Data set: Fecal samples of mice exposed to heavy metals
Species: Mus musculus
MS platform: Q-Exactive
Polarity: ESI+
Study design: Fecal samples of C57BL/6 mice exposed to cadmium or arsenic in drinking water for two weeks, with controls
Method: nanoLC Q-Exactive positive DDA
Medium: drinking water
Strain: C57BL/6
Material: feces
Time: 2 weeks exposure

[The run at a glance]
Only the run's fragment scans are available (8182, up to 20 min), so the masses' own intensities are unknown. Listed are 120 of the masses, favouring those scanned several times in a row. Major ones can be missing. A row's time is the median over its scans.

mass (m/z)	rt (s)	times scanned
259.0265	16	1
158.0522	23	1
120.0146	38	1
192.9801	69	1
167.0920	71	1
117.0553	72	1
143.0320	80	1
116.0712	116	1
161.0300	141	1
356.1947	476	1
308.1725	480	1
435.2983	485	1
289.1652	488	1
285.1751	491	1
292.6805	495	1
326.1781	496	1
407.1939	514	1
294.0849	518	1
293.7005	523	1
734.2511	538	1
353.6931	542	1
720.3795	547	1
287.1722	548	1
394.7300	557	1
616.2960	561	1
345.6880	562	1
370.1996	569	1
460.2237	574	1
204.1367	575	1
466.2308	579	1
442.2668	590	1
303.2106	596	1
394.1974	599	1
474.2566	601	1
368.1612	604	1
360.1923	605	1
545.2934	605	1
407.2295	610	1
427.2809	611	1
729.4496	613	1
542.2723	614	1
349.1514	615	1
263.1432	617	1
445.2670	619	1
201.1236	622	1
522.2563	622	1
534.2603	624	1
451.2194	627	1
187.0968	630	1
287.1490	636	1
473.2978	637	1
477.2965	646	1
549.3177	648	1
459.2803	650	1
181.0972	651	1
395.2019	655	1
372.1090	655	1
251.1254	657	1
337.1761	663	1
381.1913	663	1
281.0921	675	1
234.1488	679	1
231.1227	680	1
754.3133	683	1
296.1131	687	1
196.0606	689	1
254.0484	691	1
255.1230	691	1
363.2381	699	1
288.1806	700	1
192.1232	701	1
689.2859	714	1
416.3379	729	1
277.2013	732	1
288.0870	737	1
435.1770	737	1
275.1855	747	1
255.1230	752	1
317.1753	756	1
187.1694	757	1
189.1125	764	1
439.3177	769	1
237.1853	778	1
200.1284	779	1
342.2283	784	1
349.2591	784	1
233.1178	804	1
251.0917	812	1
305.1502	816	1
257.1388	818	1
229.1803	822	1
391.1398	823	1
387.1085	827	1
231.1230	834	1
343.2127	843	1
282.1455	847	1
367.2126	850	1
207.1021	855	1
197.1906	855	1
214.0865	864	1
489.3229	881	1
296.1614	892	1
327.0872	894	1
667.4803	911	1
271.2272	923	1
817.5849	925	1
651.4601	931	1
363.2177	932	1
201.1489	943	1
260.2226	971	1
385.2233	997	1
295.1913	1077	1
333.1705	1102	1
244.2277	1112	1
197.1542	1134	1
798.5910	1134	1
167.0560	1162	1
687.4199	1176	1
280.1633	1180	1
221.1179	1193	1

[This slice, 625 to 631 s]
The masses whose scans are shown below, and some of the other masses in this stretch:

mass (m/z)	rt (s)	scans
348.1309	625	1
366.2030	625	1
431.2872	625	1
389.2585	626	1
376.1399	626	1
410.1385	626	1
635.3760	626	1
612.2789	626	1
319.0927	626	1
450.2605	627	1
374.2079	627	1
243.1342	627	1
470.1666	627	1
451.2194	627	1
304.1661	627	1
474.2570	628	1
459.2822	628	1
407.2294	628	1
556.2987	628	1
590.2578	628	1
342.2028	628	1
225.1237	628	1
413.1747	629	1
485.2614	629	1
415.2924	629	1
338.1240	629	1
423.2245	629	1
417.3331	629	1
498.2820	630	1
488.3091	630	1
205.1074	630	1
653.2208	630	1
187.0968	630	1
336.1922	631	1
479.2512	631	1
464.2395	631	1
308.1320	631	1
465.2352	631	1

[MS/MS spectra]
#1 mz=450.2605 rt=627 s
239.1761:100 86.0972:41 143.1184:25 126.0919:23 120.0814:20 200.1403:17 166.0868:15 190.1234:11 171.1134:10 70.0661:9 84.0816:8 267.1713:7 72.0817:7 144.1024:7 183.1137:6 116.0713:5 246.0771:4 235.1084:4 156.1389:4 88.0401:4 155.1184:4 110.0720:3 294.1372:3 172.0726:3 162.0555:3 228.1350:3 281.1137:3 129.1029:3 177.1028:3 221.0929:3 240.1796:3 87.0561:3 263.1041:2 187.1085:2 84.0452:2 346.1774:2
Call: Likely formula C23H35N3O6 ([M+H]+, ion C23H36N3O6+). Estimated probability 0.87.
Assigned peaks:
  70.0661 C4H8N+
  72.0817 C4H10N+
  84.0816 C5H10N+
  86.0972 C5H12N+
  116.0713 C5H10NO2+
  120.0814 C8H10N+
  126.0919 C7H12NO+
  143.1184 C7H15N2O+
  144.1024 C7H14NO2+
  166.0868 C9H12NO2+
  171.1134 C8H15N2O2+
  183.1137 C9H15N2O2+
  190.1234 C12H16NO+
  200.1403 C9H18N3O2+
  235.1084 C12H15N2O3+
  239.1761 C13H23N2O2+
  246.0771 C13H12NO4+
  267.1713 C14H23N2O3+

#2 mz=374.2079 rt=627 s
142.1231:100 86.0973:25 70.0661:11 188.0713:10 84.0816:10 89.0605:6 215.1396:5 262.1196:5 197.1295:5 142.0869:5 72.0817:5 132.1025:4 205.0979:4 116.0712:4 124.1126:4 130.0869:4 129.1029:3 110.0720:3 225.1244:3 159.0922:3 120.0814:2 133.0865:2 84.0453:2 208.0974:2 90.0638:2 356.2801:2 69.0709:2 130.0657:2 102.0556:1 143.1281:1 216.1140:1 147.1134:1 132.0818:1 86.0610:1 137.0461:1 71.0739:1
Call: Likely formula C20H27N3O4 ([M+H]+, ion C20H28N3O4+). Estimated probability 0.96.
Assigned peaks:
  70.0661 C4H8N+
  72.0817 C4H10N+
  84.0816 C5H10N+
  86.0973 C5H12N+
  116.0712 C5H10NO2+
  132.1025 C6H14NO2+
  142.0869 C7H12NO2+
  142.1231 C8H16NO+
  188.0713 C11H10NO2+
  197.1295 C10H17N2O2+
  205.0979 C11H13N2O2+
  215.1396 C10H19N2O3+
  262.1196 C13H16N3O3+

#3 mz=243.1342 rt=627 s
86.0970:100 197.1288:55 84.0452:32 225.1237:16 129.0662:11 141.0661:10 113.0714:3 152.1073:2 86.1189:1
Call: Ion formula C11H19N2O4+; adduct and structure open. Estimated probability 1.00. Class: Carboxylic acids and derivatives.
Assigned peaks:
  84.0452 C4H6NO+
  86.0970 C5H12N+
  129.0662 C5H9N2O2+
  141.0661 C6H9N2O2+
  197.1288 C10H17N2O2+
  225.1237 C11H17N2O3+

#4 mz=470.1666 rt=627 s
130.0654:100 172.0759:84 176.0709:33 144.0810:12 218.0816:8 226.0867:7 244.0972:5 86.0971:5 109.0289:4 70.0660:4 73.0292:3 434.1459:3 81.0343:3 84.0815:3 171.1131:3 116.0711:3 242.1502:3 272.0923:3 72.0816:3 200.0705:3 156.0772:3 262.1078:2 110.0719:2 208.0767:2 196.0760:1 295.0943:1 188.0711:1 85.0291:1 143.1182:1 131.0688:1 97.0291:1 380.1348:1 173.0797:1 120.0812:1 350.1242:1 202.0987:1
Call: Ion formula C21H28NO11+; adduct and structure open. Estimated probability 1.00.
Assigned peaks:
  86.0971 C5H12N+
  130.0654 C9H8N+
  144.0810 C10H10N+
  172.0759 C11H10NO+
  176.0709 C10H10NO2+
  218.0816 C12H12NO3+
  226.0867 C14H12NO2+
  244.0972 C14H14NO3+

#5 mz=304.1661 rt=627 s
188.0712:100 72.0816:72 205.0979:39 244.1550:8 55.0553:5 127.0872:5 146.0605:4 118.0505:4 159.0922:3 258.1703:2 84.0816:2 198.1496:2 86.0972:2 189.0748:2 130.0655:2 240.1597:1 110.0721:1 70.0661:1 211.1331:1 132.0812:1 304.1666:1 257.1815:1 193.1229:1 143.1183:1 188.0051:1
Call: C16H21N3O3, seen as [M+H]+. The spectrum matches Val-trp, c1[nH]c2ccccc2c1CC(NC(=O)C(N)C(C)C)C(=O)O (MSI level 2).
Assigned peaks:
  55.0553 C4H7+
  70.0661 C4H8N+
  72.0816 C4H10N+ valine immonium
  84.0816 C5H10N+
  86.0972 C5H12N+
  110.0721 C5H8N3+
  127.0872 C6H11N2O+
  130.0655 C9H8N+ indolylmethyl (quinolinium)
  132.0812 C9H10N+ from *Cc1c[nH]c2ccccc12
  143.1183 C7H15N2O+
  146.0605 C9H8NO+
  159.0922 C10H11N2+ tryptophan immonium
  188.0712 C11H10NO2+ from *C(Cc1c[nH]c2ccccc12)C(=O)O
  205.0979 C11H13N2O2+ from *NC(Cc1c[nH]c2ccccc12)C(=O)O
  304.1666 C16H22N3O3+ (precursor)

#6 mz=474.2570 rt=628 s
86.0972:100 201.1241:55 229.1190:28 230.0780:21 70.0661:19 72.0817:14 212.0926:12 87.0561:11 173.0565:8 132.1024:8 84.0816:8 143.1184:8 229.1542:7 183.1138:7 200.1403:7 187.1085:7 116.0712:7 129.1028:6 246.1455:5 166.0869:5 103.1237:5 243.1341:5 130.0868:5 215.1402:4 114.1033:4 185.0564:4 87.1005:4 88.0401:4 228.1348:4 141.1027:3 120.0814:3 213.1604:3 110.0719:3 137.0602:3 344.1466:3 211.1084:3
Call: Likely formula C20H35N5O8 ([M+H]+, ion C20H36N5O8+). This scan alone may not settle the call. Estimated probability 0.81.
Assigned peaks:
  70.0661 C4H8N+
  72.0817 C4H10N+
  84.0816 C5H10N+
  86.0972 C5H12N+
  87.0561 C3H7N2O+
  103.1237 C5H15N2+
  114.1033 C5H12N3+
  116.0712 C5H10NO2+
  129.1028 C6H13N2O+
  130.0868 C6H12NO2+
  132.1024 C6H14NO2+
  143.1184 C7H15N2O+
  166.0869 C9H12NO2+
  173.0565 C6H9N2O4+
  183.1138 C9H15N2O2+
  185.0564 C7H9N2O4+
  187.1085 C8H15N2O3+
  200.1403 C9H18N3O2+
  201.1241 C9H17N2O3+
  212.0926 C10H14NO4+
  215.1402 C10H19N2O3+
  229.1190 C10H17N2O4+
  230.0780 C8H12N3O5+
  246.1455 C10H20N3O4+

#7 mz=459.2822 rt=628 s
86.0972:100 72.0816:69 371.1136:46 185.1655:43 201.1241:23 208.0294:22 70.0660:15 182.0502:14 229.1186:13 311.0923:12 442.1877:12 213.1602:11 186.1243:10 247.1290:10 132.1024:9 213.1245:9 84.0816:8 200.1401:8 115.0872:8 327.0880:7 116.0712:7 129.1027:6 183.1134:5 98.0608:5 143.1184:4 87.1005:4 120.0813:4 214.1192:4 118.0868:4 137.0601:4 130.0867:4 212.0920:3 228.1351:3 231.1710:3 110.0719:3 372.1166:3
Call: Likely formula C21H38N4O7 ([M+H]+, ion C21H39N4O7+). Estimated probability 0.92. Class: Polypeptides.
Assigned peaks:
  70.0660 C4H8N+
  72.0816 C4H10N+
  84.0816 C5H10N+
  86.0972 C5H12N+
  98.0608 C5H8NO+
  115.0872 C5H11N2O+
  116.0712 C5H10NO2+
  120.0813 C8H10N+
  129.1027 C6H13N2O+
  132.1024 C6H14NO2+
  143.1184 C7H15N2O+
  183.1134 C9H15N2O2+
  185.1655 C10H21N2O+
  186.1243 C8H16N3O2+
  200.1401 C9H18N3O2+
  201.1241 C9H17N2O3+
  213.1245 C10H17N2O3+
  213.1602 C11H21N2O2+
  214.1192 C9H16N3O3+
  229.1186 C10H17N2O4+

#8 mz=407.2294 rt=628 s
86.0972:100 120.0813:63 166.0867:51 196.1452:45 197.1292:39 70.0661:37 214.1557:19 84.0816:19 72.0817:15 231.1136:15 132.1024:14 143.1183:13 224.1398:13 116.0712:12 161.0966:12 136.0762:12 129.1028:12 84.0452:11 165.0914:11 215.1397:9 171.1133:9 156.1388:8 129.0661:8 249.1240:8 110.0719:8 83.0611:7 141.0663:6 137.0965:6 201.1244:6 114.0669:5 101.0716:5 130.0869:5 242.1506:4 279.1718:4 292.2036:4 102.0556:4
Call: [M+H]+ of C20H30N4O5; a weak lead is Gln-Leu-Phe, CC(C)CC(NC(=O)C(N)CCC(N)=O)C(=O)NC(Cc1ccccc1)C(=O)O or something close to it. Estimated probability 0.52. Class: Polypeptides.
Assigned peaks:
  70.0661 C4H8N+
  72.0817 C4H10N+
  83.0611 C4H7N2+
  84.0452 C4H6NO+
  84.0816 C5H10N+
  86.0972 C5H12N+
  101.0716 C4H9N2O+
  102.0556 C4H8NO2+
  110.0719 C5H8N3+
  114.0669 C4H8N3O+
  116.0712 C5H10NO2+
  120.0813 C8H10N+
  129.0661 C5H9N2O2+
  129.1028 C6H13N2O+
  130.0869 C6H12NO2+
  132.1024 C6H14NO2+
  136.0762 C8H10NO+
  137.0965 C9H13O+
  141.0663 C6H9N2O2+
  143.1183 C7H15N2O+
  156.1388 C9H18NO+
  161.0966 C11H13O+
  165.0914 C10H13O2+
  166.0867 C9H12NO2+
  171.1133 C8H15N2O2+
  196.1452 C10H18N3O+
  197.1292 C10H17N2O2+
  201.1244 C9H17N2O3+
  214.1557 C10H20N3O2+
  215.1397 C10H19N2O3+
  224.1398 C11H18N3O2+
  231.1136 C13H15N2O2+
  242.1506 C11H20N3O3+
  249.1240 C13H17N2O3+
  279.1718 C15H23N2O3+
  292.2036 C16H26N3O2+

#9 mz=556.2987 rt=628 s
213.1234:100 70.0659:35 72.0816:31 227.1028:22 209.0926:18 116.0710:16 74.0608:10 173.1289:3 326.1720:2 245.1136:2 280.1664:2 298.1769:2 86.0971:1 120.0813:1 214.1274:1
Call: Ion formula C25H42N5O9+; adduct and structure open. Estimated probability 0.99. Class: Polypeptides.
Assigned peaks:
  70.0659 C4H8N+
  72.0816 C4H10N+
  74.0608 C3H8NO+
  116.0710 C5H10NO2+
  209.0926 C10H13N2O3+
  213.1234 C8H15N5O2+•
  227.1028 C8H13N5O3+•

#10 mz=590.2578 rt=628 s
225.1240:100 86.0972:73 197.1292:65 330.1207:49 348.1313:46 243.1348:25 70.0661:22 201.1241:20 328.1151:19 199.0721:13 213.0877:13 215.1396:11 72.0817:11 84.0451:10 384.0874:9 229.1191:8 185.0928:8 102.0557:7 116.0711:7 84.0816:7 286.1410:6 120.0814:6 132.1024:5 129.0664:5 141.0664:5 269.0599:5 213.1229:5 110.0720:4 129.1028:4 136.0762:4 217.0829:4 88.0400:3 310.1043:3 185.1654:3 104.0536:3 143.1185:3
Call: Tentative formulas, best first: C25H40N3O13+ 0.09. Low-mass fragments fit 129.0664 C5H9N2O2+, 120.0814 C8H10N+, 116.0711 C5H10NO2+, 102.0557 C4H8NO2+, 86.0972 C5H12N+, 84.0816 C5H10N+, 84.0451 C4H6NO+, 72.0817 C4H10N+, 70.0661 C4H8N+. Often a marker: 86.0972 (leucine or isoleucine immonium), 70.0661 (proline immonium); isomers are possible.

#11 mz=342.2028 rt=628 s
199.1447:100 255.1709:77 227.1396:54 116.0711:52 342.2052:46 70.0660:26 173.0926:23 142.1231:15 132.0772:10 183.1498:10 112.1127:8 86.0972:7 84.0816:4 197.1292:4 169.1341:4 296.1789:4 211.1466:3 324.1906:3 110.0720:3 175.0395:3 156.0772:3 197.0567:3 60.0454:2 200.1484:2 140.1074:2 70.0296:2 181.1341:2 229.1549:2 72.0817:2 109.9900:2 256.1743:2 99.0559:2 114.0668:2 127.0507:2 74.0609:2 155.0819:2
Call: Likely formula C16H27N3O5 ([M+H]+, ion C16H28N3O5+). This scan alone may not settle the call. Estimated probability 0.88.
Assigned peaks:
  70.0660 C4H8N+
  84.0816 C5H10N+
  86.0972 C5H12N+
  112.1127 C7H14N+
  116.0711 C5H10NO2+
  132.0772 C4H10N3O2+
  142.1231 C8H16NO+
  173.0926 C7H13N2O3+
  183.1498 C10H19N2O+
  197.1292 C10H17N2O2+
  199.1447 C10H19N2O2+
  227.1396 C11H19N2O3+
  255.1709 C13H23N2O3+
  342.2052 C16H28N3O5+ (precursor)

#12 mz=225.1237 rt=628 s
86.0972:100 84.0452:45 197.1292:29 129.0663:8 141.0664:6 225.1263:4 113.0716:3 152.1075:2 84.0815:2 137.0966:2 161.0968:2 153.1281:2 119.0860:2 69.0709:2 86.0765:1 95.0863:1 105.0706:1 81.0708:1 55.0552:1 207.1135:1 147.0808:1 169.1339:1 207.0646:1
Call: Ion formula C11H17N2O3+; adduct and structure open. Estimated probability 1.00.
Assigned peaks:
  84.0452 C4H6NO+
  86.0972 C5H12N+
  129.0663 C5H9N2O2+
  141.0664 C6H9N2O2+
  197.1292 C10H17N2O2+
  225.1263 C11H17N2O3+ (precursor)

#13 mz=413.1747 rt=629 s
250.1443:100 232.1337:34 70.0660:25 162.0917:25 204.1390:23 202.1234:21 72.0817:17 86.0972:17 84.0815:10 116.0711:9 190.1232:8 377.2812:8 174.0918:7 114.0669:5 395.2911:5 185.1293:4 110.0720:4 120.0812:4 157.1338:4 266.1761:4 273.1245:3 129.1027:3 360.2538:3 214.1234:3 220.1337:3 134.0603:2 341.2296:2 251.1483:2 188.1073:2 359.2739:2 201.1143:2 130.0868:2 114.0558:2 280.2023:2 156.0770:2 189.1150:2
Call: Tentative formulas, best first: C22H26ClN4O2+ 0.59; C19H29N2O6S+ 0.12. Top candidate: [M+H]+ of C22H25ClN4O2. Under C22H26ClN4O2+: fragment formulas: 232.1337 C14H18NO2+, 204.1390 C13H18NO+, 202.1234 C13H16NO+, 190.1232 C12H16NO+, 185.1293 C9H17N2O2+, 174.0918 C11H12NO+, 162.0917 C10H12NO+, 120.0812 C8H10N+, 116.0711 C5H10NO2+, 114.0669 C4H8N3O+, 110.0720 C5H8N3+, 86.0972 C5H12N+, 84.0815 C5H10N+, 72.0817 C4H10N+, 70.0660 C4H8N+.

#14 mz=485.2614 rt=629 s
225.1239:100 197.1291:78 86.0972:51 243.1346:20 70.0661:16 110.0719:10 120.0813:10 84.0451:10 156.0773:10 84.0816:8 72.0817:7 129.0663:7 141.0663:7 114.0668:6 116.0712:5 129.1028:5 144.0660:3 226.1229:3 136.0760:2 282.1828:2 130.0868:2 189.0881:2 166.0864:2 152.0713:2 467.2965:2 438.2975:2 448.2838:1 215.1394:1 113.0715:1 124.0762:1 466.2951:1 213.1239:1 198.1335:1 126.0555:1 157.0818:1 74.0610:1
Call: Tentative composition C22H37N4O8+. Estimated probability 0.52.
Assigned peaks:
  70.0661 C4H8N+
  72.0817 C4H10N+
  84.0451 C4H6NO+
  84.0816 C5H10N+
  86.0972 C5H12N+
  110.0719 C5H8N3+
  114.0668 C4H8N3O+
  116.0712 C5H10NO2+
  120.0813 C8H10N+
  129.0663 C5H9N2O2+
  129.1028 C6H13N2O+
  141.0663 C6H9N2O2+
  156.0773 C6H10N3O2+
  197.1291 C10H17N2O2+
  225.1239 C11H17N2O3+
  243.1346 C11H19N2O4+

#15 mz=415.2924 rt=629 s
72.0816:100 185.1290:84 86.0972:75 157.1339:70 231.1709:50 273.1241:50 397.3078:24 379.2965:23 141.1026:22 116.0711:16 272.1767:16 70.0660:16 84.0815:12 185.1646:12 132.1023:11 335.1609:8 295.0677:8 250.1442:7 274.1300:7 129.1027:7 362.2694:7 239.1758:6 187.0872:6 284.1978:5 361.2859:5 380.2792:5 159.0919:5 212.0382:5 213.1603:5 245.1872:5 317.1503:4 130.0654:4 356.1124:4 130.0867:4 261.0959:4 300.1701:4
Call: Likely formula C20H38N4O5 ([M+H]+, ion C20H39N4O5+). Estimated probability 0.93. Class: Polypeptides.
Ranked candidates for C20H38N4O5 [M+H]+:
  CCC(C)C(NC(=O)C(NC(=O)C(NC(=O)C(C)N)C(C)CC)C(C)C)C(=O)O (in silico), p=7%
  CCC(C)C(NC(=O)C(C)N)C(=O)NC(C(=O)NC(CC(C)C)C(=O)O)C(C)C (in silico), p=3%
  something else, p=90%
Assigned peaks:
  70.0660 C4H8N+
  72.0816 C4H10N+
  84.0815 C5H10N+
  86.0972 C5H12N+
  116.0711 C5H10NO2+
  129.1027 C6H13N2O+
  130.0654 C9H8N+
  130.0867 C6H12NO2+
  132.1023 C6H14NO2+
  141.1026 C7H13N2O+
  157.1339 C8H17N2O+
  159.0919 C10H11N2+
  185.1290 C9H17N2O2+
  187.0872 C11H11N2O+
  213.1603 C11H21N2O2+
  231.1709 C11H23N2O3+
  239.1758 C13H23N2O2+
  245.1872 C12H25N2O3+
  284.1978 C14H26N3O3+

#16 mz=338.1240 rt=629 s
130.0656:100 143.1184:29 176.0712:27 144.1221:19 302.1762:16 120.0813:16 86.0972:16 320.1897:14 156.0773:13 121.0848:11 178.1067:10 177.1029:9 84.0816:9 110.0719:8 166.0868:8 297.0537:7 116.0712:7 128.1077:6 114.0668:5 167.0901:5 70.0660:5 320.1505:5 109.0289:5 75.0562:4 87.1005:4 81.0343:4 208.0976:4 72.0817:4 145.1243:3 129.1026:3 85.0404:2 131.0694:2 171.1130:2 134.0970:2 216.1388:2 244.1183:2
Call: Likely formula C16H19NO7 ([M+H]+, ion C16H20NO7+). Estimated probability 0.76.
Ranked candidates for C16H19NO7 [M+H]+:
  1-DL-(Indole-3-acetyl)-myo-inositol, O=C(Cc1c[nH]c2ccccc12)OC1C(O)C(O)C(O)C(O)C1O, p=14%
  Iaa-glucose, O=C(Cc1c[nH]c2ccccc12)OC1OC(CO)C(O)C(O)C1O, p=8%
  N-glucopyranosyl indole-3-acetic acid, O=C(O)Cc1cn(C2OC(CO)C(O)C(O)C2O)c2ccccc12, p=4%
  something else, p=74%
Assigned peaks:
  70.0660 C4H8N+
  84.0816 C5H10N+
  86.0972 C5H12N+
  109.0289 C6H5O2+
  116.0712 C5H10NO2+
  120.0813 C8H10N+
  128.1077 C7H14NO+
  130.0656 C9H8N+
  166.0868 C9H12NO2+
  176.0712 C10H10NO2+

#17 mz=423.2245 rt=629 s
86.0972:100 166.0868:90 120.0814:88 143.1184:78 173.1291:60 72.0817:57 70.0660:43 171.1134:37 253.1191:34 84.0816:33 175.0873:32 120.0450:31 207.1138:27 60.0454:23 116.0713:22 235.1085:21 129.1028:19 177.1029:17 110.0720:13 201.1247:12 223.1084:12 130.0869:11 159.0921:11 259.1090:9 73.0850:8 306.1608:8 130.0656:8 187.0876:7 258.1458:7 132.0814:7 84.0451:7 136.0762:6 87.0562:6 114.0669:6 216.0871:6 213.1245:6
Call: Likely formula C20H30N4O6 ([M+H]+, ion C20H31N4O6+). Estimated probability 0.99. Class: Polypeptides.
Assigned peaks:
  60.0454 C2H6NO+
  70.0660 C4H8N+
  72.0817 C4H10N+
  84.0451 C4H6NO+
  84.0816 C5H10N+
  86.0972 C5H12N+
  87.0562 C3H7N2O+
  110.0720 C5H8N3+
  114.0669 C4H8N3O+
  116.0713 C5H10NO2+
  120.0450 C7H6NO+
  120.0814 C8H10N+
  129.1028 C6H13N2O+
  130.0656 C9H8N+
  130.0869 C6H12NO2+
  132.0814 C9H10N+
  136.0762 C8H10NO+
  143.1184 C7H15N2O+
  159.0921 C10H11N2+
  166.0868 C9H12NO2+
  171.1134 C8H15N2O2+
  173.1291 C8H17N2O2+
  175.0873 C10H11N2O+
  177.1029 C10H13N2O+
  187.0876 C11H11N2O+
  201.1247 C9H17N2O3+
  207.1138 C11H15N2O2+
  213.1245 C10H17N2O3+
  216.0871 C9H14NO5+
  223.1084 C11H15N2O3+
  235.1085 C12H15N2O3+
  253.1191 C12H17N2O4+
  258.1458 C11H20N3O4+
  259.1090 C14H15N2O3+
  306.1608 C19H20N3O+

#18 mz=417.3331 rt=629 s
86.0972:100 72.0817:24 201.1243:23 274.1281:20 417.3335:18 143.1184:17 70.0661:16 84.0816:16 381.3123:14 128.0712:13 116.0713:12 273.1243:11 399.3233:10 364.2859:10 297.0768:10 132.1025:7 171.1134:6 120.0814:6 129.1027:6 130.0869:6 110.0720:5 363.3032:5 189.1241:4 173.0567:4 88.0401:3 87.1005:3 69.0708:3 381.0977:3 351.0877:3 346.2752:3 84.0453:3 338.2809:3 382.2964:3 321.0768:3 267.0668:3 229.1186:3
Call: Likely formula C22H44N2O5 ([M+H]+, ion C22H45N2O5+). Estimated probability 0.75.
Assigned peaks:
  70.0661 C4H8N+
  72.0817 C4H10N+
  84.0816 C5H10N+
  86.0972 C5H12N+
  116.0713 C5H10NO2+
  120.0814 C8H10N+
  128.0712 C6H10NO2+
  129.1027 C6H13N2O+
  130.0869 C6H12NO2+
  132.1025 C6H14NO2+
  143.1184 C7H15N2O+
  171.1134 C8H15N2O2+
  201.1243 C9H17N2O3+
  363.3032 C22H39N2O2+
  364.2859 C22H38NO3+
  381.3123 C22H41N2O3+
  399.3233 C22H43N2O4+
  417.3335 C22H45N2O5+ (precursor)

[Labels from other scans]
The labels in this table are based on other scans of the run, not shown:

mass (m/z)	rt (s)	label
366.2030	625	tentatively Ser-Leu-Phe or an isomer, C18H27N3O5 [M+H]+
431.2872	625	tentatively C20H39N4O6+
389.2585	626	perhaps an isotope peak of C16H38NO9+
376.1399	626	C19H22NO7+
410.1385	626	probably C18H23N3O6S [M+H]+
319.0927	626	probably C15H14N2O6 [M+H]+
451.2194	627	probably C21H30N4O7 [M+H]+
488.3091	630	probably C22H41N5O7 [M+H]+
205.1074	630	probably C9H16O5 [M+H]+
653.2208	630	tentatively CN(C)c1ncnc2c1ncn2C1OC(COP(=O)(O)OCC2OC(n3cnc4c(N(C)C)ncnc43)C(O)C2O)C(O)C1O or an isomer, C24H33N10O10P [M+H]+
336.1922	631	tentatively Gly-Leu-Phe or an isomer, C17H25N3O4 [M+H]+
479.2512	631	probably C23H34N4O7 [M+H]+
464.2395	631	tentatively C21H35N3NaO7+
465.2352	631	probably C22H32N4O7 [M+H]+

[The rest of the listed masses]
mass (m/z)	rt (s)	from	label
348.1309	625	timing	probably [M+2Na-H]+ of the molecule that gives 304.1661 (putatively Val-trp)
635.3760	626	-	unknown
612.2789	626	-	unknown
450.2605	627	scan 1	probably C23H35N3O6 [M+H]+
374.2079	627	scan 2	probably C20H27N3O4 [M+H]+
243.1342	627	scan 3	C11H19N2O4+
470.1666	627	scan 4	C21H28NO11+
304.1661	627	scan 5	putatively Val-trp, C16H21N3O3 [M+H]+
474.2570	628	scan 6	probably C20H35N5O8 [M+H]+
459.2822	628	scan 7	probably C21H38N4O7 [M+H]+
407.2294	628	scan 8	tentatively Gln-Leu-Phe or an isomer, C20H30N4O5 [M+H]+
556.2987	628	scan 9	C25H42N5O9+
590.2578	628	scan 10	unknown
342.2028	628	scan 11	probably C16H27N3O5 [M+H]+
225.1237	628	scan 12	C11H17N2O3+
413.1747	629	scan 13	unknown
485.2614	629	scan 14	tentatively C22H37N4O8+
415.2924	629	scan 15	probably C20H38N4O5 [M+H]+
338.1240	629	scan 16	probably C16H19NO7 [M+H]+
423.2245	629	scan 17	probably C20H30N4O6 [M+H]+
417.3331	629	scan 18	probably C22H44N2O5 [M+H]+
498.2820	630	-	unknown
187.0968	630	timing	probably [M+H-H2O]+ of the molecule that gives 205.1074 (C9H16O5)
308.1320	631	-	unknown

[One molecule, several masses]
- At 627 s, 2 masses probably come from one molecule, putatively Val-trp (C16H21N3O3): 304.1661 [M+H]+ and 348.1309 [M+2Na-H]+.
- At 630 s, 2 masses probably come from one molecule, C9H16O5: 205.1074 [M+H]+ and 187.0968 [M+H-H2O]+.